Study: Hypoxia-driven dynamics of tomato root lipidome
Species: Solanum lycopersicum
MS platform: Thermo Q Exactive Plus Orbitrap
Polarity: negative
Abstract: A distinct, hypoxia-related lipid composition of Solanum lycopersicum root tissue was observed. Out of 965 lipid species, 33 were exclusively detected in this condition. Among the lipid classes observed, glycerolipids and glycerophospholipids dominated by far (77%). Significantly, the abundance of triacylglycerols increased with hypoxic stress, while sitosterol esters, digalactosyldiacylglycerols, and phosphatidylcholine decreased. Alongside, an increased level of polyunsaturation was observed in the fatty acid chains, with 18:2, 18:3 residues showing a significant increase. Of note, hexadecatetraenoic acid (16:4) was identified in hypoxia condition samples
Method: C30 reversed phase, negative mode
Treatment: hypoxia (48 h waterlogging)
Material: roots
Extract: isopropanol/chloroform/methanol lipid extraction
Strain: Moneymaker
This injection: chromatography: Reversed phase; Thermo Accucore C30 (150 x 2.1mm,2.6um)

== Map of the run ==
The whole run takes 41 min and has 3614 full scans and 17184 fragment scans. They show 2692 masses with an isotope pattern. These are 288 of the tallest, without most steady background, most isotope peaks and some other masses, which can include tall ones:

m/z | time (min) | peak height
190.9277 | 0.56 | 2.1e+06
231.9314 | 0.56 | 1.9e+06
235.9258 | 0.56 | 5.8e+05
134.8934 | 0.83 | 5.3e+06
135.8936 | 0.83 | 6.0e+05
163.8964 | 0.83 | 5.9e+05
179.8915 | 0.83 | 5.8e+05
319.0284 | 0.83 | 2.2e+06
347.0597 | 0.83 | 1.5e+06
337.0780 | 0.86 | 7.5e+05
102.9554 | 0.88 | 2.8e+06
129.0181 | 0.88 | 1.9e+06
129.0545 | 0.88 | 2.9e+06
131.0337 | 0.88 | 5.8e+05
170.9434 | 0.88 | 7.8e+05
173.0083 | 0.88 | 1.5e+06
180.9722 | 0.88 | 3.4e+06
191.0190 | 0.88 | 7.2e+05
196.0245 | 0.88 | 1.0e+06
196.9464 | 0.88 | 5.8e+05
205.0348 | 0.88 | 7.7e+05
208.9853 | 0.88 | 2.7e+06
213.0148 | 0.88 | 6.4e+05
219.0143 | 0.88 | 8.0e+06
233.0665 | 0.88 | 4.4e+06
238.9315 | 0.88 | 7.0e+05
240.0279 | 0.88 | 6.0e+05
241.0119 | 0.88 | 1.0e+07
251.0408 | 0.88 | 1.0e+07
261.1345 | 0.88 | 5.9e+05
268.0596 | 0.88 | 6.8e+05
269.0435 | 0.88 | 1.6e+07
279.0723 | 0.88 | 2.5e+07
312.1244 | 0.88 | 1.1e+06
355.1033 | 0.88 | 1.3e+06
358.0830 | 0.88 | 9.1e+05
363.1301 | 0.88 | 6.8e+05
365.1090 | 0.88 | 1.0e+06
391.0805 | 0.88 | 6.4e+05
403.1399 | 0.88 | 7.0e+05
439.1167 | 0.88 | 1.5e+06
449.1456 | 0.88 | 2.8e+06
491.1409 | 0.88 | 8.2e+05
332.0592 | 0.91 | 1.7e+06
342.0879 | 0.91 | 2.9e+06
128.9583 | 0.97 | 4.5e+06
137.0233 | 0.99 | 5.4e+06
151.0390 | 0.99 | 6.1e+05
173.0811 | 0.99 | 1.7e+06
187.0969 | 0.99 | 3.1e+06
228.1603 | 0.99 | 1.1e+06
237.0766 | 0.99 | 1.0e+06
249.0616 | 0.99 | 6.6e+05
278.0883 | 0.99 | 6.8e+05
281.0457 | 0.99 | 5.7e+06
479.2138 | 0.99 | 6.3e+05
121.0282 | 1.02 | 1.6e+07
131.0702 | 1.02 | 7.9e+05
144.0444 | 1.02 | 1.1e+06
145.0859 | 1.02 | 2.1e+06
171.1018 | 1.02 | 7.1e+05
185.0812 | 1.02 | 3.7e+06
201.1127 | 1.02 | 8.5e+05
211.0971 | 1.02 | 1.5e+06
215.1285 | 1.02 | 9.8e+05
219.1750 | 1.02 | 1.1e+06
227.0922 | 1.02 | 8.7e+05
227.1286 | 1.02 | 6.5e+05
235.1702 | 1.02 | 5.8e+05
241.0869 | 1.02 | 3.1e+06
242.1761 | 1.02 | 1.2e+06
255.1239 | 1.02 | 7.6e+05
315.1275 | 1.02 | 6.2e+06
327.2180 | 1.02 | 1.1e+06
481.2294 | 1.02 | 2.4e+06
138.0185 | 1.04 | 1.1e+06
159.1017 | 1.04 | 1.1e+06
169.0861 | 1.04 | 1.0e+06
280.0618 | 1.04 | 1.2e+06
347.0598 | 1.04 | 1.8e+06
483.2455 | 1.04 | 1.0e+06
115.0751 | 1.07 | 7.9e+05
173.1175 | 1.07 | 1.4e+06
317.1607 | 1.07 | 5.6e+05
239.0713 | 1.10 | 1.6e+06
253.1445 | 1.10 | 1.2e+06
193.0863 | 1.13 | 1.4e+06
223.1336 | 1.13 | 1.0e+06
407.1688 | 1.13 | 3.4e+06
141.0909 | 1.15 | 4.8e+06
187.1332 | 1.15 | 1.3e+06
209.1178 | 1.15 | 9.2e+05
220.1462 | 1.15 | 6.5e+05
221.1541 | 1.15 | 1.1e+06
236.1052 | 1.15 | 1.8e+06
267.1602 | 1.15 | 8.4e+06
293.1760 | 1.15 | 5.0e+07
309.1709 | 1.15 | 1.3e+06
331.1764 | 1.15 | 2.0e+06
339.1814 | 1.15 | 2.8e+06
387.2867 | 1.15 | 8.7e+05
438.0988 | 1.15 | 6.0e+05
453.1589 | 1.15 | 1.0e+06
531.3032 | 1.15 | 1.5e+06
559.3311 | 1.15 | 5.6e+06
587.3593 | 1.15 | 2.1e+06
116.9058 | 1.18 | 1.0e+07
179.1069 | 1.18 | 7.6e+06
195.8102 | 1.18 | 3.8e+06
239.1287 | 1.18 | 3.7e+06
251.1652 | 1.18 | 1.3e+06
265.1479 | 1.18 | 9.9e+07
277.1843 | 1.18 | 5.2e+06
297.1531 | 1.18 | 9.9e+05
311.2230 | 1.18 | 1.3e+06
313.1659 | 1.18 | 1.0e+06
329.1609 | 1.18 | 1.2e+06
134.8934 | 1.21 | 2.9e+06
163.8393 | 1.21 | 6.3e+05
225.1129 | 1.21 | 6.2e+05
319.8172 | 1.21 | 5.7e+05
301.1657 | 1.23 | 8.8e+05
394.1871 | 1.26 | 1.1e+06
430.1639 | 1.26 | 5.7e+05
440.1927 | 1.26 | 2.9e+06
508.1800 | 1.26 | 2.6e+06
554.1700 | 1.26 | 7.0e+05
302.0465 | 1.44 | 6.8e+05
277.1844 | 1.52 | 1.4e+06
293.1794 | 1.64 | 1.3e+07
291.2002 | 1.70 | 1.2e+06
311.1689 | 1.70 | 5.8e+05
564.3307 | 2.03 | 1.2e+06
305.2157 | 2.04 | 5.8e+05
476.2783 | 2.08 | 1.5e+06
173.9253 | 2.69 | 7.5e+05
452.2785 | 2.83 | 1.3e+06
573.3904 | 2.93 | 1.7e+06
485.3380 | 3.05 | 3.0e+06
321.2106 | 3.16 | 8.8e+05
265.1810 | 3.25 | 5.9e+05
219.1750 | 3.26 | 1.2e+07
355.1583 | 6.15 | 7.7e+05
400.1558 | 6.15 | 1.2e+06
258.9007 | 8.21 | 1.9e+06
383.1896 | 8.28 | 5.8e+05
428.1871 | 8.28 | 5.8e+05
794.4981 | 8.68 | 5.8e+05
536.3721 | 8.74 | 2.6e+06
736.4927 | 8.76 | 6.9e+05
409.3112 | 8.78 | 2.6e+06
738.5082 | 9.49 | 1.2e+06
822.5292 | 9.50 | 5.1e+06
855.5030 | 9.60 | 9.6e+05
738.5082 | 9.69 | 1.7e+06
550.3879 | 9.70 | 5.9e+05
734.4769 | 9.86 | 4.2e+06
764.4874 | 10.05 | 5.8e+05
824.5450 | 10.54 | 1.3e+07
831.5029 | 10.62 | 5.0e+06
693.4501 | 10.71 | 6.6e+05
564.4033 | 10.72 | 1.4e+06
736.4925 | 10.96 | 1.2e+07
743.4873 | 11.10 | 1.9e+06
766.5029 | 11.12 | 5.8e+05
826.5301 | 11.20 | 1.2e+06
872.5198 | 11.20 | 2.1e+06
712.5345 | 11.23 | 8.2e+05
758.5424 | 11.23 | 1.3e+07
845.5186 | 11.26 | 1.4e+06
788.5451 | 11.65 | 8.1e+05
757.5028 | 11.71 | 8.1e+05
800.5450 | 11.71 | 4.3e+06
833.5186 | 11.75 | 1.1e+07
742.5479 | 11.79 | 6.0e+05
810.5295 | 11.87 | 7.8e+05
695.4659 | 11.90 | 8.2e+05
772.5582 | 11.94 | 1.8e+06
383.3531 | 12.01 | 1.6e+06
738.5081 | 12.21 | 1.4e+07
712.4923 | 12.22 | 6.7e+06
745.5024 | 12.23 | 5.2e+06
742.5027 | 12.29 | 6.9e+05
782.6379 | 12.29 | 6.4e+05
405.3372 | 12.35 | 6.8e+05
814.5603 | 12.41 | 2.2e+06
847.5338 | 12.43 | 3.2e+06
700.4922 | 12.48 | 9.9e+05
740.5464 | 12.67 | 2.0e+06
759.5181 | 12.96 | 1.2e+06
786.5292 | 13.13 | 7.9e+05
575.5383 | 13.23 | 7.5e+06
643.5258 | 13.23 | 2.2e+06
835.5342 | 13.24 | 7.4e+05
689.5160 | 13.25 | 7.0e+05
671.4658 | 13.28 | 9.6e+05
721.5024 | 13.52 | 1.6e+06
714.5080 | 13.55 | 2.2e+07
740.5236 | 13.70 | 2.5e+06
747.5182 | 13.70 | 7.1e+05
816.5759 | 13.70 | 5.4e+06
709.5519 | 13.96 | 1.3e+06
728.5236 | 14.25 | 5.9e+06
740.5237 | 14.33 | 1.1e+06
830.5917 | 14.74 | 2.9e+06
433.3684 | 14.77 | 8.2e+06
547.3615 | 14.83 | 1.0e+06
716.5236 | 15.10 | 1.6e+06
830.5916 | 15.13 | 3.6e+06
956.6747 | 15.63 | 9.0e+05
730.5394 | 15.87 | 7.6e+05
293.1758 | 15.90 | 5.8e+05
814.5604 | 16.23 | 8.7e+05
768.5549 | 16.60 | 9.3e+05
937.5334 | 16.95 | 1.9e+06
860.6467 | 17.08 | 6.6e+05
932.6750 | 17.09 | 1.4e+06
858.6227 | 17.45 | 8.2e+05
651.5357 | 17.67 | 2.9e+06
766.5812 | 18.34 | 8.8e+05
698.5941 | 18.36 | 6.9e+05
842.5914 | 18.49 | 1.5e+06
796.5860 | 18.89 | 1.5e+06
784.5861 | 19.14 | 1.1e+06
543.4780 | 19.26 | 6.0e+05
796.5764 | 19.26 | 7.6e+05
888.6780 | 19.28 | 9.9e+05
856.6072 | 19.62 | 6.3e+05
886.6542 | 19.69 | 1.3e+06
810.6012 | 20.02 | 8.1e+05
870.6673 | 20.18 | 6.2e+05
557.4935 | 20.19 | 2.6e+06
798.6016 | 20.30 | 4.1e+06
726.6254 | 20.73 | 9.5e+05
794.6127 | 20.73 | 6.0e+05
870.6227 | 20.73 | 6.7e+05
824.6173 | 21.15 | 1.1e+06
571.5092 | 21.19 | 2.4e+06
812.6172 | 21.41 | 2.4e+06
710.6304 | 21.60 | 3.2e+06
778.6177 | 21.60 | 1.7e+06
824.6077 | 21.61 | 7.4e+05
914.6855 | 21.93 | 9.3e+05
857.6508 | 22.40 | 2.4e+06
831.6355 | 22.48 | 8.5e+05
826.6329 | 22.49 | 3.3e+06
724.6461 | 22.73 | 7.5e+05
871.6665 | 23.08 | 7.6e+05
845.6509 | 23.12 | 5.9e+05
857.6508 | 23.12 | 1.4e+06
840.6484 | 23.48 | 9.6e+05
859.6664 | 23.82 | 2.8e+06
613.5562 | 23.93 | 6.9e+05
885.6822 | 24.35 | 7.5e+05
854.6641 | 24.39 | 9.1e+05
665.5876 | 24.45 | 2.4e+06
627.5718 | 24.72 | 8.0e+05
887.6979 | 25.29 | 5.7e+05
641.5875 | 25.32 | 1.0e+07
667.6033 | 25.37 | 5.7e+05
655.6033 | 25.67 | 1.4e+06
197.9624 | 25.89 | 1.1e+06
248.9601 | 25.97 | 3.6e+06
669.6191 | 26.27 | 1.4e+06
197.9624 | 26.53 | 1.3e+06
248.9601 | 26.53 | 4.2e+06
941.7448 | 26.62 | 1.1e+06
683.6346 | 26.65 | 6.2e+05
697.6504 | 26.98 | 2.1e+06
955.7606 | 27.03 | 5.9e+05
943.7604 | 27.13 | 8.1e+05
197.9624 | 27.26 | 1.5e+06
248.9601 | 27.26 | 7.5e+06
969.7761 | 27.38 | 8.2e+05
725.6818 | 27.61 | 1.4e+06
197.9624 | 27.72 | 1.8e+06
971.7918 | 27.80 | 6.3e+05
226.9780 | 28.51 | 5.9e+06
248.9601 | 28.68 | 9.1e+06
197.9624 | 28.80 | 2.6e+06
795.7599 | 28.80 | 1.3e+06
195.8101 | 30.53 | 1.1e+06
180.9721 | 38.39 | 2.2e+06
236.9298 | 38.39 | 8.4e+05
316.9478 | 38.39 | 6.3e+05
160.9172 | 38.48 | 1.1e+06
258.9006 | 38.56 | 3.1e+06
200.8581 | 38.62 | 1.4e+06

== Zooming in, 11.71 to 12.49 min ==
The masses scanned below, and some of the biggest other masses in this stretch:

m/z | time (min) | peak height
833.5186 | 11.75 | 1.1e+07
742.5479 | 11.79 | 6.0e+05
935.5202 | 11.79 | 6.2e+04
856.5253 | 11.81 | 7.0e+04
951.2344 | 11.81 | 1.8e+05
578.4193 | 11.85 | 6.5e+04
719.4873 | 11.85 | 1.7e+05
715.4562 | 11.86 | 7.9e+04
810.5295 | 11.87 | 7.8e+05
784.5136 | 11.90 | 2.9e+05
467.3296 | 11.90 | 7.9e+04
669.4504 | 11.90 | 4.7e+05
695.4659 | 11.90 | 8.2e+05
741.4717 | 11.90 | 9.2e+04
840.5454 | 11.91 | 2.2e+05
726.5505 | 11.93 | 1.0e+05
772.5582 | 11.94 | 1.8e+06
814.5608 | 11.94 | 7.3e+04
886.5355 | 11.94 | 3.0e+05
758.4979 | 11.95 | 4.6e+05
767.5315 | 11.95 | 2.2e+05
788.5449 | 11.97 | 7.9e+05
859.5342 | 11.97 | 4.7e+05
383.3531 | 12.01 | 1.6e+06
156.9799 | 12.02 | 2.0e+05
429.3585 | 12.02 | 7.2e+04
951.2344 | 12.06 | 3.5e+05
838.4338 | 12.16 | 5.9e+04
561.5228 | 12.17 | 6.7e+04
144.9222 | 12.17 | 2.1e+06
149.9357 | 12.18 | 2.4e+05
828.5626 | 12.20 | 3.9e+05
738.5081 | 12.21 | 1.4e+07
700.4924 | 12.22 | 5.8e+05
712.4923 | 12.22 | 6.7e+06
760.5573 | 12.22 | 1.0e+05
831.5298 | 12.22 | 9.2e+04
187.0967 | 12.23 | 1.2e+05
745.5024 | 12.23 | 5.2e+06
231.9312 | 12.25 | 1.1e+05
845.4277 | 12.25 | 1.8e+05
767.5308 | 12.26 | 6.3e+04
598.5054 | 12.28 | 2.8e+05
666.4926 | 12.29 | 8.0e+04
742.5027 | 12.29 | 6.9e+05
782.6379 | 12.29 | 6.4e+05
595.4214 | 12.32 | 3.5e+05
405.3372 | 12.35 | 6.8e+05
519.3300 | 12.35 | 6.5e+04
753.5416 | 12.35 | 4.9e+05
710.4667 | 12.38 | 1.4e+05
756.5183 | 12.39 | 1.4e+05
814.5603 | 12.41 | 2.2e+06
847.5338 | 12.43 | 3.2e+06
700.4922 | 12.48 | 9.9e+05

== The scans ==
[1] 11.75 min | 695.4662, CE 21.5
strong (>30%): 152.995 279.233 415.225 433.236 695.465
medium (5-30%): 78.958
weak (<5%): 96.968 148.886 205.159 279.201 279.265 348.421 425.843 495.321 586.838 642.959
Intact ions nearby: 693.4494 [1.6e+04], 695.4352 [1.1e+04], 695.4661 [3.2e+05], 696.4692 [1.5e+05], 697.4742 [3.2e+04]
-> phosphatidic acid; PA 18:2_18:2; C39H69O8P; [M-H]-.
Peak formulas, by exact mass: 152.995: C3H6O5P- | 279.233: C18H31O2- | 415.225: C21H36O6P- | 433.236: C21H38O7P- | 695.465: C39H68O8P- precursor

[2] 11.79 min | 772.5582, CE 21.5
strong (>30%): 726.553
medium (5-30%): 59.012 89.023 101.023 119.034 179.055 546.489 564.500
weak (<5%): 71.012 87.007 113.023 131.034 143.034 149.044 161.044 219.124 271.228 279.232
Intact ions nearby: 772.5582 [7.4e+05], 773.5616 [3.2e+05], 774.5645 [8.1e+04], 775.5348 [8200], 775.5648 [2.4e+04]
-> Ion formula C42H78NO11-; adduct and structure open. Confidence 0.98. Likely class: Sphingolipids.
Peak formulas, by exact mass: 179.055: C6H11O6- | 546.489: C35H64NO3- | 564.500: C35H66NO4- | 726.553: C41H76NO9- loss of CH2O2

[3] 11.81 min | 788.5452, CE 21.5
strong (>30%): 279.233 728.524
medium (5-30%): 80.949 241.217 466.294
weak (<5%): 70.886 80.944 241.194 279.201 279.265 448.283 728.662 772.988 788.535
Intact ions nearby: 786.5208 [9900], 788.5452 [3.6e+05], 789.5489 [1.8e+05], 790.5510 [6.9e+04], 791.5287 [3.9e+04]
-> Lipid: PC 15:0_18:2 (C41H78NO8P, [M+HCOO]-).
Peak formulas, by exact mass: 241.217: C15H29O2- | 279.233: C18H31O2- | 466.294: C22H45NO7P- | 728.524: C40H75NO8P- loss of C2H4O2 | 788.535: C42H79NO10P- precursor

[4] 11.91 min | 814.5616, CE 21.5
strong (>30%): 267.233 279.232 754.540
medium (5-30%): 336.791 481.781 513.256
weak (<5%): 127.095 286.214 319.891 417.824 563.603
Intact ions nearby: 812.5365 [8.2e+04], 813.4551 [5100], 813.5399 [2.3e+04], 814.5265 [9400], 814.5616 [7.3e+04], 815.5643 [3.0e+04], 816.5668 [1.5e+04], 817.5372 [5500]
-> Lipid: PC 17:1_18:2 (C43H80NO8P, [M+HCOO]-).
Peak formulas, by exact mass: 267.233: C17H31O2- | 279.232: C18H31O2- | 754.540: C42H77NO8P- loss of C2H4O2

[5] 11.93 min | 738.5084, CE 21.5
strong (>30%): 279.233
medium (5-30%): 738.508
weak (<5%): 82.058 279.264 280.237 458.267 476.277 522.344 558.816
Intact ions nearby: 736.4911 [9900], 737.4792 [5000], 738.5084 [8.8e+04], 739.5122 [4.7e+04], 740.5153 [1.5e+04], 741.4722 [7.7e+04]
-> Lipid PE 36:4 (C41H74NO8P, [M-H]-); chains and positions are not fixed. Confidence 0.96.
Peak formulas, by exact mass: 279.233: C18H31O2- | 476.277: C23H43NO7P- | 738.508: C41H73NO8P- precursor

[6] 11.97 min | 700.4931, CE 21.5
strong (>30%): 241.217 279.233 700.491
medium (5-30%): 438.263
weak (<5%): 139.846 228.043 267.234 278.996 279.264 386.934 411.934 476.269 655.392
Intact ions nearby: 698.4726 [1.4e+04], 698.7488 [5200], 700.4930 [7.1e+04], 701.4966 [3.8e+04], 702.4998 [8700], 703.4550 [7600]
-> Tentative composition C38H71NO8P-.
Peak formulas, by exact mass: 241.217: C15H29O2- | 279.233: C18H31O2- | 438.263: C20H41NO7P- | 700.491: C38H71NO8P- precursor

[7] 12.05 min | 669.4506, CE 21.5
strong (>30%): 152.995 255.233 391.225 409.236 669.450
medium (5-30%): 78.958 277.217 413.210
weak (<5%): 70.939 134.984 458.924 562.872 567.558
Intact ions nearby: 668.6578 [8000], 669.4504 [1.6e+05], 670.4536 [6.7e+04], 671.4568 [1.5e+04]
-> Fragments are those of a phosphatidic acid. Mass fits PA 16:0_18:3, C37H67O8P, as [M-H]-. Double-bond positions are not determined.
Peak formulas, by exact mass: 152.995: C3H6O5P- | 255.233: C16H31O2- | 277.217: C18H29O2- | 391.225: C19H36O6P- | 409.236: C19H38O7P- | 413.210: C21H34O6P- | 669.450: C37H66O8P- precursor

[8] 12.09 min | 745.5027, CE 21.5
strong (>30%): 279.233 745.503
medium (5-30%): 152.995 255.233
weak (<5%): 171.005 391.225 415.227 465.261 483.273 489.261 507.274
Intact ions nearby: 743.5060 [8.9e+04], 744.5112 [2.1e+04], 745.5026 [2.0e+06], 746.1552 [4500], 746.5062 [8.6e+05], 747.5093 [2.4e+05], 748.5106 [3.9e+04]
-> Fragments are those of a phosphatidylglycerol (or its isomer BMP). Mass fits PG 16:0_18:2, C40H75O10P, as [M-H]-.
Peak formulas, by exact mass: 152.995: C3H6O5P- | 255.233: C16H31O2- | 279.233: C18H31O2- | 391.225: C19H36O6P- | 483.273: C22H44O9P- | 745.503: C40H74O10P- precursor

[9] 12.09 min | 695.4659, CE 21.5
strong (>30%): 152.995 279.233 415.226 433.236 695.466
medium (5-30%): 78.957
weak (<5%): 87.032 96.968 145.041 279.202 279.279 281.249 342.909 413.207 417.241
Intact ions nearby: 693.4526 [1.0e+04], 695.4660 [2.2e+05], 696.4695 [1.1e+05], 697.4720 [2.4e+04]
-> The fragments point to phosphatidic acid: PA 18:2_18:2, C39H69O8P, [M-H]-.
Peak formulas, by exact mass: 152.995: C3H6O5P- | 279.233: C18H31O2- | 415.226: C21H36O6P- | 433.236: C21H38O7P- | 695.466: C39H68O8P- precursor

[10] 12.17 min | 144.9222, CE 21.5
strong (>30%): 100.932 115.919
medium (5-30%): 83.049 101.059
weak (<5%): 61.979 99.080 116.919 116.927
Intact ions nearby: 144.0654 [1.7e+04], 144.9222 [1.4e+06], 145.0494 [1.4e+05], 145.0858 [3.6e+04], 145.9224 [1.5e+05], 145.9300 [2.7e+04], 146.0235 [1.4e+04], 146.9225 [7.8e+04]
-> Likely inorganic or metal-containing ion. Confidence 0.80.

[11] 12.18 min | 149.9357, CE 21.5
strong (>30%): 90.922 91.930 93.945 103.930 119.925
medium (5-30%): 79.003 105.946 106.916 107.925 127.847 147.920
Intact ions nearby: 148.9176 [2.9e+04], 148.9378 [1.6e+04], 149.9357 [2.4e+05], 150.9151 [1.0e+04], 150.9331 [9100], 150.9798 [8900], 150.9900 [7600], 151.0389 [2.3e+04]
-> Likely inorganic or metal-containing ion. Confidence 0.80.

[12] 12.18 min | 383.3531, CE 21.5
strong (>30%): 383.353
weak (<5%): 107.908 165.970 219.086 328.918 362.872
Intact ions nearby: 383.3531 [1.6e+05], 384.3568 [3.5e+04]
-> Tentative composition C24H47O3-. This scan alone may not settle the call.

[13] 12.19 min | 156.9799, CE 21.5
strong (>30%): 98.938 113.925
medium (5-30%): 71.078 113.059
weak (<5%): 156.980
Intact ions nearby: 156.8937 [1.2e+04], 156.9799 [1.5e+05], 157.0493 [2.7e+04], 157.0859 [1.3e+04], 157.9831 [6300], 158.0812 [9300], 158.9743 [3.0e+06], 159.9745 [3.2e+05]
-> Likely inorganic or metal-containing ion. Confidence 0.80.

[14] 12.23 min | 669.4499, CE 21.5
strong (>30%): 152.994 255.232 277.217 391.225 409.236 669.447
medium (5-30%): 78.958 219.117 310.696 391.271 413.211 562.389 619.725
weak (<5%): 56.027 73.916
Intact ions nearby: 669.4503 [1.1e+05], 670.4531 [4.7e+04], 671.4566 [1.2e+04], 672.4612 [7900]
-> PA 16:0_18:3, C37H67O8P, [M-H]-; phosphatidic acid by its class-specific fragments.
Peak formulas, by exact mass: 219.117: C17H15- | 255.232: C16H31O2- | 277.217: C18H29O2- | 391.225: C19H36O6P- | 409.236: C19H38O7P- | 669.447: C37H66O8P- precursor

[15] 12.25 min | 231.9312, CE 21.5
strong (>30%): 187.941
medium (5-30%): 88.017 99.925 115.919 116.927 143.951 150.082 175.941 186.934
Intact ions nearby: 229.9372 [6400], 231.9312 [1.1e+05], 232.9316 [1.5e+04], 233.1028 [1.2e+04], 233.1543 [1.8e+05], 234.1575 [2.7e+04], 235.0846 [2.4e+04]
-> Likely inorganic or metal-containing ion. Confidence 0.80.

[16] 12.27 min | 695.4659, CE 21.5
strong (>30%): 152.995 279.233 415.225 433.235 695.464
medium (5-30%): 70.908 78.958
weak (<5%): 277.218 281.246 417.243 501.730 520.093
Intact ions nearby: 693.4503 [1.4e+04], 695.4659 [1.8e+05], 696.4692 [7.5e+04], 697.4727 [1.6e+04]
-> The fragments point to phosphatidic acid: PA 18:2_18:2, C39H69O8P, [M-H]-.
Peak formulas, by exact mass: 152.995: C3H6O5P- | 279.233: C18H31O2- | 415.225: C21H36O6P- | 433.235: C21H38O7P- | 695.464: C39H68O8P- precursor

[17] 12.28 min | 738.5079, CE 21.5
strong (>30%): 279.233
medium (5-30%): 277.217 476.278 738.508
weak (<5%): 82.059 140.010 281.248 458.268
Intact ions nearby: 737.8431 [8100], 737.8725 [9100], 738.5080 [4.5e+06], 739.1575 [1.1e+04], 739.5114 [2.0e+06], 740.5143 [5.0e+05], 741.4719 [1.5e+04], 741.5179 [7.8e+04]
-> Level 3: PE 18:2_18:2 | C41H74NO8P | [M-H]-. Double-bond positions are not determined.
Peak formulas, by exact mass: 277.217: C18H29O2- | 279.233: C18H31O2- | 281.248: C18H33O2- | 476.278: C23H43NO7P- | 738.508: C41H73NO8P- precursor

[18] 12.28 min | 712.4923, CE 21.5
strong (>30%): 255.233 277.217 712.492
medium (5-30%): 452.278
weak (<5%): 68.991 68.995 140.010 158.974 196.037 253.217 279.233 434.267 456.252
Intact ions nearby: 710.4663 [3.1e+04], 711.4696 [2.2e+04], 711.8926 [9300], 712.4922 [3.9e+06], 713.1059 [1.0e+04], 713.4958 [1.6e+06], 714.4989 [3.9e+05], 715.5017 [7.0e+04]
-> [M-H]- of PE 16:0_18:3, C39H72NO8P (rule-based lipid annotation).
Peak formulas, by exact mass: 255.233: C16H31O2- | 277.217: C18H29O2- | 452.278: C21H43NO7P- | 712.492: C39H71NO8P- precursor

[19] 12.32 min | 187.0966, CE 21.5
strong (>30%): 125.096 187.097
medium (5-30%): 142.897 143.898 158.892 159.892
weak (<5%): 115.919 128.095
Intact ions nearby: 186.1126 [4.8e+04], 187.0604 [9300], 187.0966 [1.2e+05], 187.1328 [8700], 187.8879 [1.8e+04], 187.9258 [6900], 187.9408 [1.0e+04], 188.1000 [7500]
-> Likely inorganic or metal-containing ion. This scan alone may not settle the call. Confidence 0.78.

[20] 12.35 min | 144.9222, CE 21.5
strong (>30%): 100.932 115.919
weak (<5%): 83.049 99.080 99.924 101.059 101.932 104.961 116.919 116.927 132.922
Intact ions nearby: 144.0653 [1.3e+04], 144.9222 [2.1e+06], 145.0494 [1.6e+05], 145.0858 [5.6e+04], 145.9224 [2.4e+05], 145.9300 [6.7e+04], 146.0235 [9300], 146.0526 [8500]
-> Likely inorganic or metal-containing ion. Confidence 0.80.

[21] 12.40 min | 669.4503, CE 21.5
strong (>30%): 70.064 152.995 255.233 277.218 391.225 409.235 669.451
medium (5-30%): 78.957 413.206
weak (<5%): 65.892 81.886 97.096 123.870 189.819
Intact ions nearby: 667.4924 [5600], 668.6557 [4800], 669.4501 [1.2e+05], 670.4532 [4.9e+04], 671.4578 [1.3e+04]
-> Fragments are those of a phosphatidic acid. Mass fits PA 16:0_18:3, C37H67O8P, as [M-H]-.
Peak formulas, by exact mass: 255.233: C16H31O2- | 277.218: C18H29O2- | 391.225: C19H36O6P- | 409.235: C19H38O7P- | 669.451: C37H66O8P- precursor

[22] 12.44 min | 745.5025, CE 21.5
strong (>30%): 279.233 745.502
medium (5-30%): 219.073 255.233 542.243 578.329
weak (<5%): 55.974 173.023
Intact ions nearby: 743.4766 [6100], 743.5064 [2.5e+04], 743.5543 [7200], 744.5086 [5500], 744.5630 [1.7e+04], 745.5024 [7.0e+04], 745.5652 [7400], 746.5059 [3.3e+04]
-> C40H74O10P-; most likely C40H75O10P as [M-H]-. No structure assigned. Confidence 0.77. Likely class: Glycerophospholipids.
Peak formulas, by exact mass: 173.023: C3H10O6P- | 255.233: C16H31O2- | 279.233: C18H31O2- | 745.502: C40H74O10P- precursor

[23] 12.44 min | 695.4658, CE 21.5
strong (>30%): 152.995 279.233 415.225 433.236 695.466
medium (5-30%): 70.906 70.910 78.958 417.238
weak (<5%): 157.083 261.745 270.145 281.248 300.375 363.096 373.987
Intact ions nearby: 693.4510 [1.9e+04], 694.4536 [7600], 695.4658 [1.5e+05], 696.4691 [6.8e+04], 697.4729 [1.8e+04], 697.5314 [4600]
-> [M-H]- of PA 18:2_18:2, C39H69O8P (rule-based lipid annotation).
Peak formulas, by exact mass: 152.995: C3H6O5P- | 279.233: C18H31O2- | 415.225: C21H36O6P- | 433.236: C21H38O7P- | 695.466: C39H68O8P- precursor

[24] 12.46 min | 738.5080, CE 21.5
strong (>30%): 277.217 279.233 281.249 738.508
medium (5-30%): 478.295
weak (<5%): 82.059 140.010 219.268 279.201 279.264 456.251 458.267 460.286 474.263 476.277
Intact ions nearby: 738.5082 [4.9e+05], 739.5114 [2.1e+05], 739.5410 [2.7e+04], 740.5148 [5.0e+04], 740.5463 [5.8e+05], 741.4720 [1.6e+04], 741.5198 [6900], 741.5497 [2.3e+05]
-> Level 3: PE 36:4 | C41H74NO8P | [M-H]-.
Peak formulas, by exact mass: 277.217: C18H29O2- | 279.233: C18H31O2- | 281.249: C18H33O2- | 476.277: C23H43NO7P- | 478.295: C23H45NO7P- | 738.508: C41H73NO8P- precursor

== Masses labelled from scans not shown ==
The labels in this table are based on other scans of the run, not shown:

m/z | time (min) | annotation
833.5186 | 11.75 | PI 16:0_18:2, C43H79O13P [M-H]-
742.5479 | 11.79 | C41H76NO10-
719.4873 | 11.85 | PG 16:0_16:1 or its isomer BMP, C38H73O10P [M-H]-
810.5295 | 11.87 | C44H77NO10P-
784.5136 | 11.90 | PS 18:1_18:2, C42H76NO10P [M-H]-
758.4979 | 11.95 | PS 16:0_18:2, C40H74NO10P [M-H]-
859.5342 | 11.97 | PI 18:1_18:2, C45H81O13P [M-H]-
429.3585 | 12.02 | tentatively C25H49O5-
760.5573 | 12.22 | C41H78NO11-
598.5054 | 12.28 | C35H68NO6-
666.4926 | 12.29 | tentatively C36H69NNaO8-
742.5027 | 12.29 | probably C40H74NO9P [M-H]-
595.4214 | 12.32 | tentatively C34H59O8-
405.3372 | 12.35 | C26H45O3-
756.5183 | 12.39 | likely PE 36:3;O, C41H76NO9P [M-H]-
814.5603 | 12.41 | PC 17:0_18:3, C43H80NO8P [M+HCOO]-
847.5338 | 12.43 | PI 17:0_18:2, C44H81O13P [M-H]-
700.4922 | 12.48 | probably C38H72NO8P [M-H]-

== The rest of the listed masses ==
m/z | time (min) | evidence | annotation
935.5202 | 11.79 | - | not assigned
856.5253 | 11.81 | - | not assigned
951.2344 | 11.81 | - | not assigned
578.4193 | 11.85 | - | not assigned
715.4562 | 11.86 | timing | probably [M+HCOO]- of the molecule that gives 669.4504 (PA 16:0_18:3)
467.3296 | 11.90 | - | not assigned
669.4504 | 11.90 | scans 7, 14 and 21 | PA 16:0_18:3, C37H67O8P [M-H]-
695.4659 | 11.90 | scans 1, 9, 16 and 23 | PA 18:2_18:2, C39H69O8P [M-H]-
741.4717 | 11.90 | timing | probably [M+HCOO]- of the molecule that gives 695.4659 (PA 18:2_18:2)
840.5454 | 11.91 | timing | probably [M+HCOO+HCOONa]- of the molecule that gives 772.5582 (C41H77NO9)
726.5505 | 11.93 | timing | probably [M-H]- of the molecule that gives 772.5582 (C41H77NO9)
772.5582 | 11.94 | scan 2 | C42H78NO11-, which with 726.5505 and 840.5454 fits [M+HCOO]- of C41H77NO9
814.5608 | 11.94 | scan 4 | PC 17:1_18:2, C43H80NO8P [M+HCOO]-
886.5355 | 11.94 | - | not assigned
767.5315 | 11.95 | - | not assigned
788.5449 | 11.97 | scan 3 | PC 15:0_18:2, C41H78NO8P [M+HCOO]-
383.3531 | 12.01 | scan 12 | tentatively C24H47O3-
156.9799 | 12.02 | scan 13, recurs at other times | probably an inorganic or metal-containing ion (perhaps background, or a peak's tail)
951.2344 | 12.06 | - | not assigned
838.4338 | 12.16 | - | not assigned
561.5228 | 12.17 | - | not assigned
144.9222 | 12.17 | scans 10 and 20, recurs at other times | probably an inorganic or metal-containing ion (perhaps background, or a peak's tail)
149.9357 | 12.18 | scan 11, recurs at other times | probably an inorganic or metal-containing ion (perhaps background, or a peak's tail)
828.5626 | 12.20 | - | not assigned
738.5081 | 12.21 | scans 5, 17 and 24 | PE 36:4, C41H74NO8P [M-H]-
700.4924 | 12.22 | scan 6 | tentatively C38H71NO8P-
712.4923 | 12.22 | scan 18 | PE 16:0_18:3, C39H72NO8P [M-H]-
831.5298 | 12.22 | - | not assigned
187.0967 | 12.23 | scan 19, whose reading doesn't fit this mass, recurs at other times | not assigned (perhaps background, or a peak's tail)
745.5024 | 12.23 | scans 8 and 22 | PG 16:0_18:2 or its isomer BMP, C40H75O10P [M-H]-
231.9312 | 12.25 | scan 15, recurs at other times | probably an inorganic or metal-containing ion (perhaps background, or a peak's tail)
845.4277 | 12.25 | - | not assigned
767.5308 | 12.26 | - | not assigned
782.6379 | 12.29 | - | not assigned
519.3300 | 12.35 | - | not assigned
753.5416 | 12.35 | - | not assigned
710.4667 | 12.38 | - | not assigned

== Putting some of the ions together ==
- At 11.90 min, 2 masses probably come from one molecule, PA 18:2_18:2 (C39H69O8P): 695.4659 [M-H]- and 741.4717 [M+HCOO]-.
- At 11.90 min, 2 masses probably come from one molecule, PA 16:0_18:3 (C37H67O8P): 669.4504 [M-H]- and 715.4562 [M+HCOO]-.
- At 11.94 min, 3 masses probably come from one molecule, C41H77NO9: 772.5582 [M+HCOO]-, 726.5505 [M-H]- and 840.5454 [M+HCOO+HCOONa]-.